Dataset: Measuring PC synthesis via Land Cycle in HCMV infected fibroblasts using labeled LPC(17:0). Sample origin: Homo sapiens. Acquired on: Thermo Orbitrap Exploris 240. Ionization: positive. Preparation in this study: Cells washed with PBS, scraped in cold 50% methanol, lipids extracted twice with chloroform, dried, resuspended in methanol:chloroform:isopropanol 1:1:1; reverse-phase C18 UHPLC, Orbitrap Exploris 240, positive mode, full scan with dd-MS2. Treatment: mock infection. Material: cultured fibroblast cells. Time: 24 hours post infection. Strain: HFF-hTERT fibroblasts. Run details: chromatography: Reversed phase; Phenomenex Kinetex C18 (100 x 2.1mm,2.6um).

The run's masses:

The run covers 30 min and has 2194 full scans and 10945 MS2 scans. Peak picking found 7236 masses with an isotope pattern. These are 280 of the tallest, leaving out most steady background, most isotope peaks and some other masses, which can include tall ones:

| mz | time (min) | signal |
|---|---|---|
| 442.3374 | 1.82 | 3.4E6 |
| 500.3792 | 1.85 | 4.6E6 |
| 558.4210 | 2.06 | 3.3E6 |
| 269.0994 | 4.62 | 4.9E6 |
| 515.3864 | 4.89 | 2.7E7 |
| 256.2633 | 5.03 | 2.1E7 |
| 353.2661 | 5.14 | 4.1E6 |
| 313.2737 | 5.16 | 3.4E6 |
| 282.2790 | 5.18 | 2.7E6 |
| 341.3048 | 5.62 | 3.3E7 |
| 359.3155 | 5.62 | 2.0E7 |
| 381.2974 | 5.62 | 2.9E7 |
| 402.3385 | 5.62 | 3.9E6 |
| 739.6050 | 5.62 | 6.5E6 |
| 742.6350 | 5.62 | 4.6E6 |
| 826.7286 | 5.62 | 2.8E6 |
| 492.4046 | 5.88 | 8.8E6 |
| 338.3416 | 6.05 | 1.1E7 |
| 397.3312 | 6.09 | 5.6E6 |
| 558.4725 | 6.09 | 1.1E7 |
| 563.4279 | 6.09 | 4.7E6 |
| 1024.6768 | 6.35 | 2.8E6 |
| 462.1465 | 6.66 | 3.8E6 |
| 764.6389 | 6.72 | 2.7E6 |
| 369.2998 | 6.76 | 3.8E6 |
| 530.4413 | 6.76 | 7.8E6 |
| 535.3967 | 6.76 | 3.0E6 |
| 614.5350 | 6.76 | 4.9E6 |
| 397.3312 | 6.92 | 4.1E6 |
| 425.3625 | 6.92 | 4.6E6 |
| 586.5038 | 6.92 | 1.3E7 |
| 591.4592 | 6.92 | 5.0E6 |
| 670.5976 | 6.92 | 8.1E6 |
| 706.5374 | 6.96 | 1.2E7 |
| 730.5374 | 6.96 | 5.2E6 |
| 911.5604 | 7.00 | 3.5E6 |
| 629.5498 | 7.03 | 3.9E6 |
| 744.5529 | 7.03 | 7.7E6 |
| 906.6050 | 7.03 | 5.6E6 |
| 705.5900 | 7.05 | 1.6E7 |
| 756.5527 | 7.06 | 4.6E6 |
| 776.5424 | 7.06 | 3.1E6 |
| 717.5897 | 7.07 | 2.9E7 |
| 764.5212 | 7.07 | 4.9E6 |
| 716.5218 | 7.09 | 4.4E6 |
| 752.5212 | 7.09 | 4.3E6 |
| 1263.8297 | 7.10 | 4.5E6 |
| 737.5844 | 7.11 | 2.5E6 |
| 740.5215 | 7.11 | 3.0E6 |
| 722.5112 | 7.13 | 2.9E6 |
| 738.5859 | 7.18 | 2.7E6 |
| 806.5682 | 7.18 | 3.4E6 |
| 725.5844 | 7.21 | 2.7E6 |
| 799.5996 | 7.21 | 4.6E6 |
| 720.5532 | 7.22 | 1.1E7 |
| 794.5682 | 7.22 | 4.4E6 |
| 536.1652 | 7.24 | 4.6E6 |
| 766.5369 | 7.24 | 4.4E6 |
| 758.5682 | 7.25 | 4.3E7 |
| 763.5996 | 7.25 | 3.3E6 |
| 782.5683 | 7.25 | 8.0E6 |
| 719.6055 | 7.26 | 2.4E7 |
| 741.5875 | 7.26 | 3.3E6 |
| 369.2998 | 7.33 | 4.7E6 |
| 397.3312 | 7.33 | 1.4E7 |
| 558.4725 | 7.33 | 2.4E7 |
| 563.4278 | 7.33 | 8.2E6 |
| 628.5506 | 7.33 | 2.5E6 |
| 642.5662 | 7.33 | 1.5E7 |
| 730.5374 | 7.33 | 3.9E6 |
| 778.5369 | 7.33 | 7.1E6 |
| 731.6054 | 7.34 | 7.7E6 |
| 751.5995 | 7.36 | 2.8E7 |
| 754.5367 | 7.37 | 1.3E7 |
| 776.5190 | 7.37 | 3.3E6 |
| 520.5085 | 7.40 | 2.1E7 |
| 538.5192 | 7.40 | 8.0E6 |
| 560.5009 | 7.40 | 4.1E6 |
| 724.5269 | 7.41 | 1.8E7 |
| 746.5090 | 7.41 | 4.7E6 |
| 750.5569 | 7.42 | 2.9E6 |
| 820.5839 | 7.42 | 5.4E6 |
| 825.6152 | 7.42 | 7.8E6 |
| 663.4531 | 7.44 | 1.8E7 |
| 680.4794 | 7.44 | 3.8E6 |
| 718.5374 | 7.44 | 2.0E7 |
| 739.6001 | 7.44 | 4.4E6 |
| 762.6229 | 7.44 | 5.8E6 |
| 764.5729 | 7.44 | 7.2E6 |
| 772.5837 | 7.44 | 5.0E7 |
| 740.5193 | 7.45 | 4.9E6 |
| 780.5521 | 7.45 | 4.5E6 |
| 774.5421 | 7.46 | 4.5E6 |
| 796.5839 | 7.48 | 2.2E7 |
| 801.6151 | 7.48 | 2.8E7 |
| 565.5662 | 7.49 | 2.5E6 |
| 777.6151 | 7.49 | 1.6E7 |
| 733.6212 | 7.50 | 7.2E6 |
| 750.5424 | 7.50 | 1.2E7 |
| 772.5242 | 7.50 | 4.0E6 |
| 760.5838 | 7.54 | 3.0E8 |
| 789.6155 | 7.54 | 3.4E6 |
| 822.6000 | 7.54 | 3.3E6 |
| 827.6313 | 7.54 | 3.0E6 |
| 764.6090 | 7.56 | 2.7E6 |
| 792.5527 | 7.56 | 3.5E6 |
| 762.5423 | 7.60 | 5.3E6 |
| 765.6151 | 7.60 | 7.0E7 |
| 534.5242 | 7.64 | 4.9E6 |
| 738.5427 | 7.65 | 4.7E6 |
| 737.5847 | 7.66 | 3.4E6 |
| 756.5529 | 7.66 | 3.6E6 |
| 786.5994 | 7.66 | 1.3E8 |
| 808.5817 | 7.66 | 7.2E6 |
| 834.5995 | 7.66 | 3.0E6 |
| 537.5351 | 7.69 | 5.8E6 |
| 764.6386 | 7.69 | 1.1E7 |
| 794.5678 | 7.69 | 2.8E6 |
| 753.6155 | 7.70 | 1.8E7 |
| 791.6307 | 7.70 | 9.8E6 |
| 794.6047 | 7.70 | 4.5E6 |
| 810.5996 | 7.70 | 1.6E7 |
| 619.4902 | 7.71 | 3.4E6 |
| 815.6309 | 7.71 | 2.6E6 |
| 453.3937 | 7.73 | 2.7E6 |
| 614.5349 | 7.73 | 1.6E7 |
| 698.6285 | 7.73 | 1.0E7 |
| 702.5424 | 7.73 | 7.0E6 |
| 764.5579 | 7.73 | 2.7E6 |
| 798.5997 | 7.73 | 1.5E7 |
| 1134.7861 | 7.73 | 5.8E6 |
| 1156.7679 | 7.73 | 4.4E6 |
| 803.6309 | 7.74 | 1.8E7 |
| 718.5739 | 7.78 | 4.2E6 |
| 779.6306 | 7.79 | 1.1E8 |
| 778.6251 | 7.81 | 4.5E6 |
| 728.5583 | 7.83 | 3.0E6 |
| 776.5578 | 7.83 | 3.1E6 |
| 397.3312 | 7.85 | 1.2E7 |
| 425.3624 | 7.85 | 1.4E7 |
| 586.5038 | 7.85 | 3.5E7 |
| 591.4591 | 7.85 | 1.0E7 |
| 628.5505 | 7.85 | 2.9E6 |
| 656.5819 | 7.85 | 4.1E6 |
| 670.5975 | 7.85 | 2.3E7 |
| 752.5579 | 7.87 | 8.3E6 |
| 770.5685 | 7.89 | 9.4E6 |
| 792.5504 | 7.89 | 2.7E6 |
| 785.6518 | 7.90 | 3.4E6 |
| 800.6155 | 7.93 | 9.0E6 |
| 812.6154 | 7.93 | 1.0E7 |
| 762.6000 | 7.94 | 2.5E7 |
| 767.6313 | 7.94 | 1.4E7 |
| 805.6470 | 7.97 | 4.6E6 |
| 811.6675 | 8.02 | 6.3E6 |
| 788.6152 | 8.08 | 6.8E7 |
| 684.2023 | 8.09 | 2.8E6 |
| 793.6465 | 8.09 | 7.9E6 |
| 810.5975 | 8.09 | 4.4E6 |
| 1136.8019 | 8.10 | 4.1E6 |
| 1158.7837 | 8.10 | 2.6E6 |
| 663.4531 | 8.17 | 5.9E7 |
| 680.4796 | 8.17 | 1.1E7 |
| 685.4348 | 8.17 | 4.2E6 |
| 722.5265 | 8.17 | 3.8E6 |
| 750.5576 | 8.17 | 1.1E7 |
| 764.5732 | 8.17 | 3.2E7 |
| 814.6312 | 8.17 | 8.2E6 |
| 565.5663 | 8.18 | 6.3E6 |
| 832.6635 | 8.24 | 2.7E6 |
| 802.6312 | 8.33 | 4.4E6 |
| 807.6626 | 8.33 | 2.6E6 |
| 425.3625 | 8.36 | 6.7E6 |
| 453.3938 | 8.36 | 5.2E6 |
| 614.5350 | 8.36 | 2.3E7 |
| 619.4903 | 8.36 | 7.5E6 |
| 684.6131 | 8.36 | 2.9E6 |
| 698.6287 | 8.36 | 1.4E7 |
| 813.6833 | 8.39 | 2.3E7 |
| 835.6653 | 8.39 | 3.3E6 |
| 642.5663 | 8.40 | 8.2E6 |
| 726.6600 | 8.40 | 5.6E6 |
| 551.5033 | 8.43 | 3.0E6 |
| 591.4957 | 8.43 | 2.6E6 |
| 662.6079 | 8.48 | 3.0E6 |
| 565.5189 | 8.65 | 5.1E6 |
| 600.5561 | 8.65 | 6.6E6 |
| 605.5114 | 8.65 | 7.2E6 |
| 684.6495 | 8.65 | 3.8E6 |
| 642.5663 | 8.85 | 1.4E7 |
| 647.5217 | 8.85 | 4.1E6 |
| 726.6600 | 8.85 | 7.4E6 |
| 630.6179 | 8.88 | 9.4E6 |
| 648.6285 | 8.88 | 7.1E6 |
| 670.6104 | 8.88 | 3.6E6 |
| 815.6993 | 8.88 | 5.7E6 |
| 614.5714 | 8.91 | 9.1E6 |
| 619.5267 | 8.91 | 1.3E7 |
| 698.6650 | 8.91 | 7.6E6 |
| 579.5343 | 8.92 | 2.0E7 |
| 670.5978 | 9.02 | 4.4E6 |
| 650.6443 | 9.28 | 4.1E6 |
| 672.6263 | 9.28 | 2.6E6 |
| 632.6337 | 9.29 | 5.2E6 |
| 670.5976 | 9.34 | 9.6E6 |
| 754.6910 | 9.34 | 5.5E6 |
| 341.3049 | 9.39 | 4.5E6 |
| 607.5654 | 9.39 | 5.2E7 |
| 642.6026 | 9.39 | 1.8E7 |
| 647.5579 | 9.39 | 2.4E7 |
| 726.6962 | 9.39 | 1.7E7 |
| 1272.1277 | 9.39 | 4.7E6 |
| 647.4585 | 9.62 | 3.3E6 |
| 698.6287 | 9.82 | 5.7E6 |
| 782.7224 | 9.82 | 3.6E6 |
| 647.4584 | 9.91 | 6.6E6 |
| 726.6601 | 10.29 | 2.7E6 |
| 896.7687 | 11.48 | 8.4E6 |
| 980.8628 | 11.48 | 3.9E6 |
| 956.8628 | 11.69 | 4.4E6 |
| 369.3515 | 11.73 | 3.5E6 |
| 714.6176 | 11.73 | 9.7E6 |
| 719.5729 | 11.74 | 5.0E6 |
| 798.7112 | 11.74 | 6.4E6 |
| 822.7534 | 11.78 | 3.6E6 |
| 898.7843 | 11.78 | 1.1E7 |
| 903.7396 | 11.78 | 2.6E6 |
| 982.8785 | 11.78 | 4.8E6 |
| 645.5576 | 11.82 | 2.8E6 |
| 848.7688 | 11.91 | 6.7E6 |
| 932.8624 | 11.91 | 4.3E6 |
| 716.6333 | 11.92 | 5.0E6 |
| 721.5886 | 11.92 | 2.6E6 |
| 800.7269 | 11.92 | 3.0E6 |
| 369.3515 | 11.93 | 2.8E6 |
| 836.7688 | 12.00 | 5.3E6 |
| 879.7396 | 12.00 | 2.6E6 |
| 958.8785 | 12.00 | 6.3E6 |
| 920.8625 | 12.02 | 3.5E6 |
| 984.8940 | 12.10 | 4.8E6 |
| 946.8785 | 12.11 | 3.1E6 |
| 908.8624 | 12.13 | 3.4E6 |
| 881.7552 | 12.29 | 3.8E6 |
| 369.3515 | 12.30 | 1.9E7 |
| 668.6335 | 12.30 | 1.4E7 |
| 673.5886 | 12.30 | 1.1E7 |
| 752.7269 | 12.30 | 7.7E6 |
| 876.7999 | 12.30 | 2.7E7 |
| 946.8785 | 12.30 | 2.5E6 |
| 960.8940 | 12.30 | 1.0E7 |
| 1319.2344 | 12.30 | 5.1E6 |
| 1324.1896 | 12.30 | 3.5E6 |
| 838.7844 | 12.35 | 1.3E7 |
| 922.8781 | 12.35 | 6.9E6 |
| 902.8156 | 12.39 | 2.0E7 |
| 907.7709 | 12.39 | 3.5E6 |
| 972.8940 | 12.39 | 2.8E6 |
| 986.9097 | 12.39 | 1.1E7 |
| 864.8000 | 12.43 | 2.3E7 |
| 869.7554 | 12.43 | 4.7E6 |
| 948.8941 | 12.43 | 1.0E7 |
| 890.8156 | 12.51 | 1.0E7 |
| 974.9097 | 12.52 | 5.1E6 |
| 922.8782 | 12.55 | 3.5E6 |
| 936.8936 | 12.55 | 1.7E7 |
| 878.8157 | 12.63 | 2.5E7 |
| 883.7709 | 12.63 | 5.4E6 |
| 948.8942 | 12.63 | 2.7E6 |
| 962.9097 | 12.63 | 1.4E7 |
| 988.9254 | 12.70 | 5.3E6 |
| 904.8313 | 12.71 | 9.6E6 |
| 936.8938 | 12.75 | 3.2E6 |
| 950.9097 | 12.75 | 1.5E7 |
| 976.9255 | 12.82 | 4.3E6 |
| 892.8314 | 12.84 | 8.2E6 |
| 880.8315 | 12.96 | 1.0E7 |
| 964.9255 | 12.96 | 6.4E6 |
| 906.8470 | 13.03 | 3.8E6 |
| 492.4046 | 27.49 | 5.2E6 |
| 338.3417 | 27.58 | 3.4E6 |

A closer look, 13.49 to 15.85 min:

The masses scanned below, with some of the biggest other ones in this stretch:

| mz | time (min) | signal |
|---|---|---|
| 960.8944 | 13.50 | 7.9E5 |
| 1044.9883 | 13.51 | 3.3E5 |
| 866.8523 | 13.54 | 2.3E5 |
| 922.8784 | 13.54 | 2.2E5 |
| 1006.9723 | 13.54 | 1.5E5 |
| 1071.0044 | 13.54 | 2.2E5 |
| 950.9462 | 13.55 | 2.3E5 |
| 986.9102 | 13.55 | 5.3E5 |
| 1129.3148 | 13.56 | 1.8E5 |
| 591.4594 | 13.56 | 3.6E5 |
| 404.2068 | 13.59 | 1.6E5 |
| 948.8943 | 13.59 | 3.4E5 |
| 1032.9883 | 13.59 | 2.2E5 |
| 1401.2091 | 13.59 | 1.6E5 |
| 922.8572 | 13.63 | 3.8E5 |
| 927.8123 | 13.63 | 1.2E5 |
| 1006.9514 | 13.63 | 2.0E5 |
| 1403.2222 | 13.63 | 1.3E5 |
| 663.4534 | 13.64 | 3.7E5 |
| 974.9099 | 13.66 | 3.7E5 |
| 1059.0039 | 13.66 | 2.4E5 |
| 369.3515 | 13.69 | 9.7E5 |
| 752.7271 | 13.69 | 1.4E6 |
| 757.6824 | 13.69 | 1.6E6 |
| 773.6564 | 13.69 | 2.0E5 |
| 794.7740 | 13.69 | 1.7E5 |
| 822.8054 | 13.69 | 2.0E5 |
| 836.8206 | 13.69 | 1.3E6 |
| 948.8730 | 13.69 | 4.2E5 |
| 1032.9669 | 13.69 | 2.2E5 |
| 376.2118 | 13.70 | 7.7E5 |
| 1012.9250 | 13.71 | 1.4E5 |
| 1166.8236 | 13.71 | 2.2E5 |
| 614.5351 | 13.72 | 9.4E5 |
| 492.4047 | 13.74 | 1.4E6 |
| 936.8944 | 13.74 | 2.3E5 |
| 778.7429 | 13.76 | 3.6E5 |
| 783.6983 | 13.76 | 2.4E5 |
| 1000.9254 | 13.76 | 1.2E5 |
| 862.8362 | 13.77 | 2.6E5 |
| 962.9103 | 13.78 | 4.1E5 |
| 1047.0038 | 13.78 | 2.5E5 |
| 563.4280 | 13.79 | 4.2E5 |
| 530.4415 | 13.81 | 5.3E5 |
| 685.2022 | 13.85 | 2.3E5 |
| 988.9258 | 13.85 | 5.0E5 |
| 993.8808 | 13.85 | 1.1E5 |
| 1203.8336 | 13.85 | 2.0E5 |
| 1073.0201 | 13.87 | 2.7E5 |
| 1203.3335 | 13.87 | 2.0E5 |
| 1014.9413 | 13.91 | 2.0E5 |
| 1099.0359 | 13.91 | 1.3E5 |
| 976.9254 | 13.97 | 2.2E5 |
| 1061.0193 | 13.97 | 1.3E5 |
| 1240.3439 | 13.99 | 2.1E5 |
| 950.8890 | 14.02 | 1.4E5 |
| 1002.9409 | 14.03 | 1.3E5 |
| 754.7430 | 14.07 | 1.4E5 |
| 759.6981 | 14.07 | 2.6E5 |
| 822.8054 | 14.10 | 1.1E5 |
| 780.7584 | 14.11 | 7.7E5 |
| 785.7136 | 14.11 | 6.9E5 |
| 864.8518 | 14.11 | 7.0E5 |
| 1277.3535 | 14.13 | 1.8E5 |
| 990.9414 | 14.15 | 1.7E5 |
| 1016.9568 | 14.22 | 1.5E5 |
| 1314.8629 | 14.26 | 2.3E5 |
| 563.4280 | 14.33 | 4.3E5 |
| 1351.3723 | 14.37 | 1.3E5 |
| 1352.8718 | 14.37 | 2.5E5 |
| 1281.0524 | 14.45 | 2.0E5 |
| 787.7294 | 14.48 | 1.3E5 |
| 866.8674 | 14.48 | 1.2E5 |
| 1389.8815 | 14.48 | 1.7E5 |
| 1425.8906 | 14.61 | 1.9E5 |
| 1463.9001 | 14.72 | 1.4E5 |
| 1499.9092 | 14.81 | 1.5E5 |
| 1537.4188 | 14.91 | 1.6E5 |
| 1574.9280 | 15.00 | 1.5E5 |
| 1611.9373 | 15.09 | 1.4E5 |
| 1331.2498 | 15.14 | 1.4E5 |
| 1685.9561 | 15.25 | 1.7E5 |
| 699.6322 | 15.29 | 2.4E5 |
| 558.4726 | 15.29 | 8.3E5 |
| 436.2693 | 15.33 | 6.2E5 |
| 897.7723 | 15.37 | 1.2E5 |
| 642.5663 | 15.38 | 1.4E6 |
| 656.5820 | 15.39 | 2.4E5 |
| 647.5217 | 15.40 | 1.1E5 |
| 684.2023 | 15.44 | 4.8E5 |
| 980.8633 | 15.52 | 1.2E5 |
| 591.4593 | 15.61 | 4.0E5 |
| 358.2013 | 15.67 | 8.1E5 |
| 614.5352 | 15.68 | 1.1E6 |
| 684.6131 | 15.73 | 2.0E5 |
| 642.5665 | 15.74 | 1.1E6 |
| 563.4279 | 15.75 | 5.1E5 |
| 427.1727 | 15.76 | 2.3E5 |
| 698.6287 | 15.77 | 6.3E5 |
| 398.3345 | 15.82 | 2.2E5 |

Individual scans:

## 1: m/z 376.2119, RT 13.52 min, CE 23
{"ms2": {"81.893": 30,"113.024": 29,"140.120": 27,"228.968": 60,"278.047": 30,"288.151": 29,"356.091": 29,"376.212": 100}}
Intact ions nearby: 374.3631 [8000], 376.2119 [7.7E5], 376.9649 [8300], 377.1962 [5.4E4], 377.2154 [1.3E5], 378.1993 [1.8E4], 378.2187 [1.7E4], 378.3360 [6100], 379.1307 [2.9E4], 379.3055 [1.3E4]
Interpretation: Best ion formula, uncertain: C21H30NO5+. This scan alone may not settle the call.

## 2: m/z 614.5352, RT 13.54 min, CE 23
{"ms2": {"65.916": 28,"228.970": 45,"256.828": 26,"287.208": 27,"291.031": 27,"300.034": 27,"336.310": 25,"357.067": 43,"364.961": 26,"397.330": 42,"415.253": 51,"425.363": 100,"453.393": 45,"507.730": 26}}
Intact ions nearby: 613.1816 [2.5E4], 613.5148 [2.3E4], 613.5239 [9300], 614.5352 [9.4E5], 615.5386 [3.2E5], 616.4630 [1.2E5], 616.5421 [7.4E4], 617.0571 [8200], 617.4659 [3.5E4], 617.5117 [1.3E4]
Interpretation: Ion C36H72NO6+, likely [M+NH4]+ of C36H68O6; structure open. Much of the strong signal is not assigned to this ion.

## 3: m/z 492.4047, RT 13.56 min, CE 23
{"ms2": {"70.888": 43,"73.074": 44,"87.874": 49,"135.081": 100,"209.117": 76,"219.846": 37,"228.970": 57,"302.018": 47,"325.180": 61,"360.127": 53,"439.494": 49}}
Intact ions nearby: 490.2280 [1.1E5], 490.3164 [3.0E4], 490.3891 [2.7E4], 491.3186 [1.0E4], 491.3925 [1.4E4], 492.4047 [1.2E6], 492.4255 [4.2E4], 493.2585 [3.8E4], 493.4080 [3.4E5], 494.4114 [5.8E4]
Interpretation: Best ion formula, uncertain: C30H54NO4+. Much of the strong signal is not assigned to this ion.

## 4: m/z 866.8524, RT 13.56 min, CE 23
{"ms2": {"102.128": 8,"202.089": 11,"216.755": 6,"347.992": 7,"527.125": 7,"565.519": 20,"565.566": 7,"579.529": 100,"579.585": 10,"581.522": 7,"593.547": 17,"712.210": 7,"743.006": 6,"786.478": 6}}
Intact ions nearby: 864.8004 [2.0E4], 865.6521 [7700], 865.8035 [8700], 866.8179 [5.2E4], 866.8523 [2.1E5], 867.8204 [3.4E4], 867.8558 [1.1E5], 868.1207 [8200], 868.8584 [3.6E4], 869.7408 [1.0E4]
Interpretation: Best ion formula, uncertain: C55H112NO5+. Much of the strong signal is not assigned to this ion.

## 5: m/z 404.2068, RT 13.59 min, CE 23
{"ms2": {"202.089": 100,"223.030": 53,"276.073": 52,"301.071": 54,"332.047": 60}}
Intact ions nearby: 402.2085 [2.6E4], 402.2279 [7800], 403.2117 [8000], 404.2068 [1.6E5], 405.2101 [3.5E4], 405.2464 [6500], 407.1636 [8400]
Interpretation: Best ion formula, uncertain: C22H30NO6+. This scan alone may not settle the call. Much of the strong signal is not assigned to this ion.

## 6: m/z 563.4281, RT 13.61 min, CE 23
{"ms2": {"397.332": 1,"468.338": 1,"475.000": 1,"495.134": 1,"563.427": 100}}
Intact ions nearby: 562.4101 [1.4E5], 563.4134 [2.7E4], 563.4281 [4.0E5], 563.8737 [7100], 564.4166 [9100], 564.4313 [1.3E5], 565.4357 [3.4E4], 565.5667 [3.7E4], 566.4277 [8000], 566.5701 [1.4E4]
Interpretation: Best ion formula, uncertain: C32H60NaO6+.

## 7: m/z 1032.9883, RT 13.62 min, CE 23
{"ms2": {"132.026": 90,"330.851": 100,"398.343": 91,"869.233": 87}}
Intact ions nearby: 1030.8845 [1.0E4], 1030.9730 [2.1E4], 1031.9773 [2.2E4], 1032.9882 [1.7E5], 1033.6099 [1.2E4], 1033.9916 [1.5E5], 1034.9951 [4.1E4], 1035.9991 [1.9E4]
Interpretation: Best ion formula, uncertain: C66H130NO6+. Much of the strong signal is not assigned to this ion.

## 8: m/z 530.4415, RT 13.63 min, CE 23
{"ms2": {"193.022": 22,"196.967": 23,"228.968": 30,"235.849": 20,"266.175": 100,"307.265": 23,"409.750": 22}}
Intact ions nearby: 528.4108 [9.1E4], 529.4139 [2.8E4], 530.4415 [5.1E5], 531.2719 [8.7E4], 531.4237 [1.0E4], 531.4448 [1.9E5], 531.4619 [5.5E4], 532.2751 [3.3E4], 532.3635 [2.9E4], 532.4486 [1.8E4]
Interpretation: Best ion formula, uncertain: C30H60NO6+. This scan alone may not settle the call. Much of the strong signal is not assigned to this ion.

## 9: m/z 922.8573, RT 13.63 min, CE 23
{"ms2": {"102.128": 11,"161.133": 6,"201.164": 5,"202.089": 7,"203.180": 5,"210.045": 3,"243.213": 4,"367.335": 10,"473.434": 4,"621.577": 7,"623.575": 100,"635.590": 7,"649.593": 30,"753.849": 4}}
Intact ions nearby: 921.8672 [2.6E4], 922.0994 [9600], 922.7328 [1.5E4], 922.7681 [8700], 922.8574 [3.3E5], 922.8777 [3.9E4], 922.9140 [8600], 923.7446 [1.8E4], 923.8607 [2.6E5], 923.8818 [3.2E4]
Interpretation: Not annotated.

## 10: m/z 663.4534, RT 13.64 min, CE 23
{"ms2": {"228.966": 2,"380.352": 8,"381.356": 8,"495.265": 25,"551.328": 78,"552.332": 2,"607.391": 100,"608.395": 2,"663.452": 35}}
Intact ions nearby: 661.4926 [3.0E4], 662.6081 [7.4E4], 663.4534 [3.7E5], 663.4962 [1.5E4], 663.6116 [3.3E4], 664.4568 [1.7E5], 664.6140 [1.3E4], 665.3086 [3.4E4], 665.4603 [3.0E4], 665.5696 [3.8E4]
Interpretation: [M+H]+ of C42H63O4P, probably Tris(2,4-di-tert-butylphenyl)phosphate, CC(C)(C)c1ccc(OP(=O)(Oc2ccc(C(C)(C)C)cc2C(C)(C)C)Oc2ccc(C(C)(C)C)cc2C(C)(C)C)c(C(C)(C)C)c1.
Candidates for C42H63O4P [M+H]+, with the chance of each: Tris(2,4-di-tert-butylphenyl)phosphate, CC(C)(C)c1ccc(OP(=O)(Oc2ccc(C(C)(C)C)cc2C(C)(C)C)Oc2ccc(C(C)(C)C)cc2C(C)(C)C)c(C(C)(C)C)c1: 0.78; other: 0.22
Peak formulas, by exact mass: 495.265 C30H40O4P+; 551.328 C34H48O4P+; 607.391 C38H56O4P+; 663.452 C42H64O4P+ (precursor)

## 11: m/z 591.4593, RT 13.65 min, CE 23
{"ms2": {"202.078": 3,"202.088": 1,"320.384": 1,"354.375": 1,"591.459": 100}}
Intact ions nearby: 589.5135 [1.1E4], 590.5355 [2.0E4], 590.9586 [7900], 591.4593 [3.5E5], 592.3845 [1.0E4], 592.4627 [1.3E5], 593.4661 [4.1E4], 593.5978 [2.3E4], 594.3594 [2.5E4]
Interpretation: Best ion formula, uncertain: C34H64NaO6+. This scan alone may not settle the call.

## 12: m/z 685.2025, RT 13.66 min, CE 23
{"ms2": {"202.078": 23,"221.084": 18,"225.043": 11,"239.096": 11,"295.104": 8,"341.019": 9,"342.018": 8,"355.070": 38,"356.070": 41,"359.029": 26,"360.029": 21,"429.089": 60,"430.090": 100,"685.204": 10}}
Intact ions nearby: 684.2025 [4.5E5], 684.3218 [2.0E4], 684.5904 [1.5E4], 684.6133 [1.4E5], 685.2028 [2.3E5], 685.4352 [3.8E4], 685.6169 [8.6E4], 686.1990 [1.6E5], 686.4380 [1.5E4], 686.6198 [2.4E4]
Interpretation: Reads as siloxane background ion. The spectrum may be mixed.

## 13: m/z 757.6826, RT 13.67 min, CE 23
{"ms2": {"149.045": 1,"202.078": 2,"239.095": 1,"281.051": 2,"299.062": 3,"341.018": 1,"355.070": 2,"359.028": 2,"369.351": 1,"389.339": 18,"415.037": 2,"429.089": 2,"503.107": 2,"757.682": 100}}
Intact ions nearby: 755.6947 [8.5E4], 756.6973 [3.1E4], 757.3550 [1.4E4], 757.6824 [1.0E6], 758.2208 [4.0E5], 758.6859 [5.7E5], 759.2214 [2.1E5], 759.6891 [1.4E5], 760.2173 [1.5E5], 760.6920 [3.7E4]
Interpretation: Reads as siloxane background ion.

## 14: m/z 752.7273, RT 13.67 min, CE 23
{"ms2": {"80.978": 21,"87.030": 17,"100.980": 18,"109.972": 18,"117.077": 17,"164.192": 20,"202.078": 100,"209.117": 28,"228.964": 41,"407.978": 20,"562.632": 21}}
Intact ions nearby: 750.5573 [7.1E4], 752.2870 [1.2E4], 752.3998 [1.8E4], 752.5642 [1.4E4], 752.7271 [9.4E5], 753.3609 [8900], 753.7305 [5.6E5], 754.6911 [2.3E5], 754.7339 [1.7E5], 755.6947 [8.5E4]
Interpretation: Best ion formula, uncertain: C51H94NO2+. This scan alone may not settle the call. Much of the strong signal is not assigned to this ion.

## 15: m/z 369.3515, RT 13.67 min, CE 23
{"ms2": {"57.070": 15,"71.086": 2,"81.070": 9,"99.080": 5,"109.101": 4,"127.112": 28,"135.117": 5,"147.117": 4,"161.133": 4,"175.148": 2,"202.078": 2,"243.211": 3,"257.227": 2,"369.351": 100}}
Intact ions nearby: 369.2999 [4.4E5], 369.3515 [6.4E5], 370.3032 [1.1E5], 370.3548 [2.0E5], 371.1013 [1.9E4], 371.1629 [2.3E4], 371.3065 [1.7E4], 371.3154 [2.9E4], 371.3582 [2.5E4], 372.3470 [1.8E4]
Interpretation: The ion is C27H45+.
Peak formulas, by exact mass: 57.070 C4H9+; 71.086 C5H11+; 81.070 C6H9+; 109.101 C8H13+; 135.117 C10H15+; 147.117 C11H15+; 161.133 C12H17+; 175.148 C13H19+; 243.211 C18H27+; 257.227 C19H29+; 369.351 C27H45+ (precursor)

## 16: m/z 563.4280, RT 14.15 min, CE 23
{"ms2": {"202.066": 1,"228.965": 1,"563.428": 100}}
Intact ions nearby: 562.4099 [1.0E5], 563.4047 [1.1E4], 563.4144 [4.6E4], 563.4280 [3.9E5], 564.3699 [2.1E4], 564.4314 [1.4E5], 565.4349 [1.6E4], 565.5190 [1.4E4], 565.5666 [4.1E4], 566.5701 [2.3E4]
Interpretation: The ion is C32H60NaO6+. Another ion of the same compound would help confirm this.

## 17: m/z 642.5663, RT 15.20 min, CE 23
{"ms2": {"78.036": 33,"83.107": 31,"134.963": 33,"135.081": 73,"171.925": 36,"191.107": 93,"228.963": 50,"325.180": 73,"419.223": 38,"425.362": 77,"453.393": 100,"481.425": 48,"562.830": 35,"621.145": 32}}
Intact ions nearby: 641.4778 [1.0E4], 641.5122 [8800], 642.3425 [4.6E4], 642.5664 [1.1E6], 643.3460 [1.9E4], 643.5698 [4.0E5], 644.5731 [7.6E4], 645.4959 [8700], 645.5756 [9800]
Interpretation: Best ion formula, uncertain: C38H76NO6+.
Peak formulas, by exact mass: 135.081 C9H11O+; 191.107 C12H15O2+; 425.362 C26H49O4+; 453.393 C28H53O4+; 481.425 C30H57O4+

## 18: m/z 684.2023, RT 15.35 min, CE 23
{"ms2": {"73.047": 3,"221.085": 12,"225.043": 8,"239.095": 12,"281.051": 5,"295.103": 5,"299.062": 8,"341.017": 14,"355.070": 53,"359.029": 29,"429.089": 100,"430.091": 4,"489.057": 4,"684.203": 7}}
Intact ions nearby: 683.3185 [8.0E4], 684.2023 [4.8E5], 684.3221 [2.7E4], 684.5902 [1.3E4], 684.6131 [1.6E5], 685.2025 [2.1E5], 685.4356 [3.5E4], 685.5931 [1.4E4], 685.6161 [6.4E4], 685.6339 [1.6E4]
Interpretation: Reads as siloxane background ion.

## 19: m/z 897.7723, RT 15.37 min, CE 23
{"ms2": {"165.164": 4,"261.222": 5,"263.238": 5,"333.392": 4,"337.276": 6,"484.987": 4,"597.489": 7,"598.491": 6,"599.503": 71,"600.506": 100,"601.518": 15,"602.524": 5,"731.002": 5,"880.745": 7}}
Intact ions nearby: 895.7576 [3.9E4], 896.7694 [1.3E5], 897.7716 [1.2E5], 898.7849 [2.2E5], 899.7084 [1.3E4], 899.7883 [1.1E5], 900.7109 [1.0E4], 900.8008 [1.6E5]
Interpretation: The ion is C57H102NO6+. What was isolated is the M+1 isotope of that ion.

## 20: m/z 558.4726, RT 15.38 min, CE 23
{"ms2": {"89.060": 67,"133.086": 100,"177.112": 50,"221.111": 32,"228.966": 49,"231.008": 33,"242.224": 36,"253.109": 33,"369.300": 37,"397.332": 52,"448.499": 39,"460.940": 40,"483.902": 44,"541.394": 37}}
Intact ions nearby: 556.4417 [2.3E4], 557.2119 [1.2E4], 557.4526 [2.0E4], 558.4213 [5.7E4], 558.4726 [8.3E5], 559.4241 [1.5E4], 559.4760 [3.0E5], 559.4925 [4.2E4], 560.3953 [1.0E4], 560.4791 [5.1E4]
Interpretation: Best ion formula, uncertain: C32H64NO6+.

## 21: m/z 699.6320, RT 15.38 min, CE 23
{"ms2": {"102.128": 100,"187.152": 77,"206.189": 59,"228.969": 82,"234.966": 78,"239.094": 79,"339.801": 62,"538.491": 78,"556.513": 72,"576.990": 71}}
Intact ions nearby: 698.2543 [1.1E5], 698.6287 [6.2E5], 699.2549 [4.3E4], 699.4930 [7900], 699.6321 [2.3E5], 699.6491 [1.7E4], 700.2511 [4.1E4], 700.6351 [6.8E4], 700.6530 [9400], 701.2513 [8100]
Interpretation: Best ion formula, uncertain: C42H84NO6+. What was isolated is the M+1 isotope of that ion.

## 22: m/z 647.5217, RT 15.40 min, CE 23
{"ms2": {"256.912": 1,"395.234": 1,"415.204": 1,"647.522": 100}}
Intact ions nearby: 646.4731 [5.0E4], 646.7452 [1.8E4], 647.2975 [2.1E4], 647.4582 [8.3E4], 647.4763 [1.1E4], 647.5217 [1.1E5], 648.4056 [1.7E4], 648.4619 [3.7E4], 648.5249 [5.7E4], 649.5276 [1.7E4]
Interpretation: The ion is C38H72NaO6+. Another ion of the same compound would help confirm this. The spectrum may be mixed.

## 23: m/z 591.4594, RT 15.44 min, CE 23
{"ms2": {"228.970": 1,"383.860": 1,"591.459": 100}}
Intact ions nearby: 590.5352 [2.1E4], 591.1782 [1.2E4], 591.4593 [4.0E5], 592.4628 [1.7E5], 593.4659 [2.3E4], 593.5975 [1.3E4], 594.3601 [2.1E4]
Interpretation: Best ion formula, uncertain: C34H64NaO6+. This scan alone may not settle the call.

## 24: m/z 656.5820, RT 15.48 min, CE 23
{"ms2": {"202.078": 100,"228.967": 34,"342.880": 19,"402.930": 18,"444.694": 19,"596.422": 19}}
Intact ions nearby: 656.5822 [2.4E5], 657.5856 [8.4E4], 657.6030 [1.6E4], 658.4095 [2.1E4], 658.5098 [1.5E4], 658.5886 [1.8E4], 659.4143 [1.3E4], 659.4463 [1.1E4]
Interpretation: Best ion formula, uncertain: C39H78NO6+. Much of the strong signal is not assigned to this ion.

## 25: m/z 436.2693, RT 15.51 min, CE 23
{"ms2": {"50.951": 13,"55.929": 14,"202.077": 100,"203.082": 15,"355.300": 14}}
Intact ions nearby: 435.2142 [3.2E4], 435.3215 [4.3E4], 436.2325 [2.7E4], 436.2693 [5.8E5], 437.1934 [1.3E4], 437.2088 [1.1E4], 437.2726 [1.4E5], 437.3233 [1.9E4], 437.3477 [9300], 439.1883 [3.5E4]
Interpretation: Best ion formula, uncertain: C24H38NO6+. This scan alone may not settle the call.
Peak formulas, by exact mass: 202.077 C16H10+•

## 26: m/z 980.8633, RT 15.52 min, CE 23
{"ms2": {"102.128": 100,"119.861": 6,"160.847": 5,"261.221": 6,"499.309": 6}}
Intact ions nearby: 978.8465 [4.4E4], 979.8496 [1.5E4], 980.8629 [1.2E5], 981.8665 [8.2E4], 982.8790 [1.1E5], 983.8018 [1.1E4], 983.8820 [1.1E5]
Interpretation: Best ion formula, uncertain: C63H114NO6+. Class: Glycerolipids.
Peak formulas, by exact mass: 261.221 C18H29O+

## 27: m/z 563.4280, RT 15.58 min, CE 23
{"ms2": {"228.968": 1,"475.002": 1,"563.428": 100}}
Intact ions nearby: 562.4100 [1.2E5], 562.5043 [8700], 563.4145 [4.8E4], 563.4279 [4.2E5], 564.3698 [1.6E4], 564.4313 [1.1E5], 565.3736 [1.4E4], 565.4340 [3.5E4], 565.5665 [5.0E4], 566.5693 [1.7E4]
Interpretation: Best ion formula, uncertain: C32H60NaO6+. This scan alone may not settle the call.

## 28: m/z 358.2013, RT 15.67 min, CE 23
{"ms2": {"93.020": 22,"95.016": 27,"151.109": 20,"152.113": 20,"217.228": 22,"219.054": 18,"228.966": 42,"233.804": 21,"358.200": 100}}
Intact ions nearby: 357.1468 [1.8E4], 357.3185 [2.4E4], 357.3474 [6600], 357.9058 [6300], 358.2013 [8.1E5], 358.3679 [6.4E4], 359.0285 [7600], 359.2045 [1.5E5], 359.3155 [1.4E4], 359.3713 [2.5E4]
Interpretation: Best ion formula, uncertain: C21H28NO4+. This scan alone may not settle the call.

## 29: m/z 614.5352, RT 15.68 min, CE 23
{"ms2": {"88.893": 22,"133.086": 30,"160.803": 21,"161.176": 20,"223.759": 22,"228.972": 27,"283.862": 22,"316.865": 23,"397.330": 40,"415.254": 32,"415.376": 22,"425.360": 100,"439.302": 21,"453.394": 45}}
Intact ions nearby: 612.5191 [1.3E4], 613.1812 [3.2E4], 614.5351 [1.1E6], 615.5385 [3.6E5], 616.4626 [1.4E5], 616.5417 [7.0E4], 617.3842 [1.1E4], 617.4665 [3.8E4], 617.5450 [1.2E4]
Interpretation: Best ion formula, uncertain: C36H72NO6+.

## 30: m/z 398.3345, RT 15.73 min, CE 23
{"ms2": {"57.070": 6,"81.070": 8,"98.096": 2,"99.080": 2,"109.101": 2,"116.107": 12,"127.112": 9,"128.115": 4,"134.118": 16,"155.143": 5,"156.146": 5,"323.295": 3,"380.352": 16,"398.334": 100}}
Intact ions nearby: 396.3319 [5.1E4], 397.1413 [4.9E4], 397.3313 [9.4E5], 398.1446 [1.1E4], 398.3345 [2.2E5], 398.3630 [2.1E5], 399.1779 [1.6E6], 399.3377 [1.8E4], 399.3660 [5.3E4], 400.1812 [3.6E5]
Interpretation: The ion is C24H45O4+. What was isolated is the M+1 isotope of that ion. The spectrum may be mixed.

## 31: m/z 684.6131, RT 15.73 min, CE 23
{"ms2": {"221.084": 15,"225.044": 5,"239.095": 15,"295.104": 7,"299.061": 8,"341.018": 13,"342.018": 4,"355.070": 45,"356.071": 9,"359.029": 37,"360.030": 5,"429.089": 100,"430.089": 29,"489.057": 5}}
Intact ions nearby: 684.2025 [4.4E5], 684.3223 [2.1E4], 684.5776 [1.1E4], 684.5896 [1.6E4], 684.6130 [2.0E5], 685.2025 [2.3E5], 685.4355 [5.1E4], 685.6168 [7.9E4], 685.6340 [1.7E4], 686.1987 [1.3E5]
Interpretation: Reads as siloxane background ion. The spectrum may be mixed.

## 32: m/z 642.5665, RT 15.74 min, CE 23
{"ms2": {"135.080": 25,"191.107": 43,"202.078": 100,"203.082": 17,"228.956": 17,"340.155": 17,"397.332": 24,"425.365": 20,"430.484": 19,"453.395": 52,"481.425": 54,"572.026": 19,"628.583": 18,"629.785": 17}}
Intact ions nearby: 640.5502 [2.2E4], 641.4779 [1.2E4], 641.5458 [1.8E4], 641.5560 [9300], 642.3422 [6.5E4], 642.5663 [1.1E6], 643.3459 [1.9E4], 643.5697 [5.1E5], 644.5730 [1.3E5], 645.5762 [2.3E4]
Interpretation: The ion is C38H76NO6+.

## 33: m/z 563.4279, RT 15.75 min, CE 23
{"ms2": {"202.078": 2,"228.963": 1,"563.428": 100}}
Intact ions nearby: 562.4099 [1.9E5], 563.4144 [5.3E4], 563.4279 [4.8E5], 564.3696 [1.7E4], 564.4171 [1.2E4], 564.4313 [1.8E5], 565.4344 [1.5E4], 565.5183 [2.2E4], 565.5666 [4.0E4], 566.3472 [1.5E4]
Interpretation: The ion is C32H60NaO6+. Another ion of the same compound would help confirm this.

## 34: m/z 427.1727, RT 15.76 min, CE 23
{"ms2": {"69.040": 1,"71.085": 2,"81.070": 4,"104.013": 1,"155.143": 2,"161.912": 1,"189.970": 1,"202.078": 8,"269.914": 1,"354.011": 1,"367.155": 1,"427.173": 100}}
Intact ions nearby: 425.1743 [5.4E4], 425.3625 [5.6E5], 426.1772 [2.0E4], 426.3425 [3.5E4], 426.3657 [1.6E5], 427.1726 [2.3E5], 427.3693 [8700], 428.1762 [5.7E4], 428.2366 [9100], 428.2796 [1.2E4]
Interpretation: Unassigned.

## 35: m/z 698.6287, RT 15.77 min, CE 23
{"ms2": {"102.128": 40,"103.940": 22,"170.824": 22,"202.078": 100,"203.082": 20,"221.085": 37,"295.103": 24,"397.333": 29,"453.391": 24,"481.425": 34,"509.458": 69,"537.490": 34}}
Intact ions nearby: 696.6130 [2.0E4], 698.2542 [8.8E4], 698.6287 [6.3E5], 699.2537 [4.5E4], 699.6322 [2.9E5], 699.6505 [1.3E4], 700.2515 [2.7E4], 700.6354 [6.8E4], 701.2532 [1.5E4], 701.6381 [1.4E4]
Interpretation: The ion is C42H84NO6+.

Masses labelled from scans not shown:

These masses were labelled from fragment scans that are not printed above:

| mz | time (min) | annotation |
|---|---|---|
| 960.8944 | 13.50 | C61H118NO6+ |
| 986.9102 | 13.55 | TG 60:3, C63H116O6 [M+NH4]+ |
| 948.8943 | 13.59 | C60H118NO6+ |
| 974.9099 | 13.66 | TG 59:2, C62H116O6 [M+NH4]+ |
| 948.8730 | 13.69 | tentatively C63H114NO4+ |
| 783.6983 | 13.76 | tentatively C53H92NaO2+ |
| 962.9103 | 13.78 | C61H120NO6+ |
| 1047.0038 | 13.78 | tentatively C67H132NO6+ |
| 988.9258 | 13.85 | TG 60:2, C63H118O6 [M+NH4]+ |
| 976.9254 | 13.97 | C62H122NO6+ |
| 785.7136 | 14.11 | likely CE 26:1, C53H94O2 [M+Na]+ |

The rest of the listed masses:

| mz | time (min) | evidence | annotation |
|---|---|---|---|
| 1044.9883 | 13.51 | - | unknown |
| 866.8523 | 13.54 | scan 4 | tentatively C55H112NO5+ (the spectrum may be mixed) |
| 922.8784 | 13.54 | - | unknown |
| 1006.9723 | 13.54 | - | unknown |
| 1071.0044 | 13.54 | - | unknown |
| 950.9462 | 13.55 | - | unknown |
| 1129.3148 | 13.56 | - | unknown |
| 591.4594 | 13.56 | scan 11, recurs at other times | tentatively C34H64NaO6+ (perhaps background, or a peak's tail) |
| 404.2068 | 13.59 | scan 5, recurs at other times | tentatively C22H30NO6+ (the spectrum may be mixed) (perhaps background, or a peak's tail) |
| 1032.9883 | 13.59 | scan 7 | tentatively C66H130NO6+ (the spectrum may be mixed) |
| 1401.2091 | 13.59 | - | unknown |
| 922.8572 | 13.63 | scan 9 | unknown |
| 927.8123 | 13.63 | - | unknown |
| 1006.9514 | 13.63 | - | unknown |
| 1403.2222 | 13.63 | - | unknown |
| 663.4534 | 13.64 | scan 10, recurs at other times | likely Tris(2,4-di-tert-butylphenyl)phosphate, C42H63O4P [M+H]+, usually a lab contaminant (perhaps background, or a peak's tail) |
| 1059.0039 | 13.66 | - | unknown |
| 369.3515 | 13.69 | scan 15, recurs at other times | C27H45+ (perhaps background, or a peak's tail) |
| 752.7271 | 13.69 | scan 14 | tentatively C51H94NO2+ (the spectrum may be mixed), which with 757.6824 and 773.6564 fits [M+NH4]+ of C51H90O2 |
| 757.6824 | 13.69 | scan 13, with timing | probably [M+Na]+ of the molecule that gives 752.7271 (tentatively C51H90O2) |
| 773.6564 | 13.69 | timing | probably [M+K]+ of the molecule that gives 752.7271 (tentatively C51H90O2) |
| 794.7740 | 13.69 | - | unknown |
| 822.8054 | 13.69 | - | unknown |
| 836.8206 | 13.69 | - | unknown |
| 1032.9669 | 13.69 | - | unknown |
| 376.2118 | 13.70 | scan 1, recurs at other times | tentatively C21H30NO5+ (perhaps background, or a peak's tail) |
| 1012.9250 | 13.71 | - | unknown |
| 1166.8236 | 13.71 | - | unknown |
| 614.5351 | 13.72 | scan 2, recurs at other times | probably C36H68O6 [M+NH4]+ (the spectrum may be mixed) (perhaps background, or a peak's tail) |
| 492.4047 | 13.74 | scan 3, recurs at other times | tentatively C30H54NO4+ (the spectrum may be mixed) (perhaps background, or a peak's tail) |
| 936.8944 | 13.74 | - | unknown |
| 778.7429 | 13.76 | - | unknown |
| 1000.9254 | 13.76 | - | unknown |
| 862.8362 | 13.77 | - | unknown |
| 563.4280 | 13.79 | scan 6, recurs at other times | tentatively C32H60NaO6+ (perhaps background, or a peak's tail) |
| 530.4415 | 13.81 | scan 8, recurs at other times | tentatively C30H60NO6+ (the spectrum may be mixed) (perhaps background, or a peak's tail) |
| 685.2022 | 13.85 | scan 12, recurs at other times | probably a siloxane background ion (perhaps background, or a peak's tail) |
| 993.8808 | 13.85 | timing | probably [M+Na]+ of the molecule that gives 988.9258 (TG 60:2) |
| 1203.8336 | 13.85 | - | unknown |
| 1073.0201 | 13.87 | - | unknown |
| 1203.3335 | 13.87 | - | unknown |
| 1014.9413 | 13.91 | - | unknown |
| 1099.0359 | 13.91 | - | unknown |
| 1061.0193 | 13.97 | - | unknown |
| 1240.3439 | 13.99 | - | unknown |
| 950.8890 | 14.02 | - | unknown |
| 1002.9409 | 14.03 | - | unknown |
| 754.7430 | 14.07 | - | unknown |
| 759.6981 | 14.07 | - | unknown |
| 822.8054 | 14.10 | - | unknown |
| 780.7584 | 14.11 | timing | probably [M+NH4]+ of the molecule that gives 785.7136 (likely CE 26:1) |
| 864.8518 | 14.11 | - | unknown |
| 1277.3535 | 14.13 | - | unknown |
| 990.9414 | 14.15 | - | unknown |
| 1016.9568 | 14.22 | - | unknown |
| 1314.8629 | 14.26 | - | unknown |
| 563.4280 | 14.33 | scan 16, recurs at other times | probably C32H60NaO6+ (perhaps background, or a peak's tail) |
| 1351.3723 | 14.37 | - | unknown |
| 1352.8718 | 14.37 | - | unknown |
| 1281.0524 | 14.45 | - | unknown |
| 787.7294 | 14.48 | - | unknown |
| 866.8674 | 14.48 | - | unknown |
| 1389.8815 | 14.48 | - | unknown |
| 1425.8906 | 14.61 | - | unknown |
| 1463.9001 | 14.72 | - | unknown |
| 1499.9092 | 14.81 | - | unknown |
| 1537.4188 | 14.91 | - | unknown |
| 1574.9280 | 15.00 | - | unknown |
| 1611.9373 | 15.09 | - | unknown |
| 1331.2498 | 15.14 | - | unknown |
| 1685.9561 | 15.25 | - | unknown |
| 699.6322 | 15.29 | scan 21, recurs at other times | perhaps an isotope peak of C42H84NO6+ (perhaps background, or a peak's tail) |
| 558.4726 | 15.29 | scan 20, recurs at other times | tentatively C32H64NO6+ (perhaps background, or a peak's tail) |
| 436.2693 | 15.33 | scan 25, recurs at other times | tentatively C24H38NO6+ (perhaps background, or a peak's tail) |
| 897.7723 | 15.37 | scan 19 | perhaps an isotope peak of C57H102NO6+ |
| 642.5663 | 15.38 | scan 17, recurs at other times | tentatively C38H76NO6+ (perhaps background, or a peak's tail) |
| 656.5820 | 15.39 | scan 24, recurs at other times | tentatively C39H78NO6+ (the spectrum may be mixed) (perhaps background, or a peak's tail) |
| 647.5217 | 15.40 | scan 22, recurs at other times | probably C38H72NaO6+ (the spectrum may be mixed) (perhaps background, or a peak's tail) |
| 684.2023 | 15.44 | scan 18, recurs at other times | probably a siloxane background ion (perhaps background, or a peak's tail) |
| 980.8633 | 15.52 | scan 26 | tentatively C63H114NO6+ |
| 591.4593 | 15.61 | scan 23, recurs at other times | tentatively C34H64NaO6+ (perhaps background, or a peak's tail) |
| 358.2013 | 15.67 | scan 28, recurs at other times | tentatively C21H28NO4+ (perhaps background, or a peak's tail) |
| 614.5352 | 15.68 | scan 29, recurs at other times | tentatively C36H72NO6+ (perhaps background, or a peak's tail) |
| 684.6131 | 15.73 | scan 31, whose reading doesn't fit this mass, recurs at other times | unknown (perhaps background, or a peak's tail) |
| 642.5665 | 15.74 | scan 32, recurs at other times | probably C38H76NO6+ (perhaps background, or a peak's tail) |
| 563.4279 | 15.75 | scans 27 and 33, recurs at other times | tentatively C32H60NaO6+ (perhaps background, or a peak's tail) |
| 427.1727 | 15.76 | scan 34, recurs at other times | unknown (perhaps background, or a peak's tail) |
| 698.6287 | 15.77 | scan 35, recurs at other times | probably C42H84NO6+ (perhaps background, or a peak's tail) |
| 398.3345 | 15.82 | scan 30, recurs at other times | perhaps an isotope peak of C24H45O4+ (perhaps background, or a peak's tail) |

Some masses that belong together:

- At 13.69 min, 3 masses probably come from one molecule, C51H90O2: 752.7271 [M+NH4]+, 757.6824 [M+Na]+ and 773.6564 [M+K]+.
- At 13.85 min, 2 masses probably come from one molecule, TG 60:2 (C63H118O6): 988.9258 [M+NH4]+ and 993.8808 [M+Na]+.
- At 14.11 min, 2 masses probably come from one molecule, likely CE 26:1 (C53H94O2): 785.7136 [M+Na]+ and 780.7584 [M+NH4]+.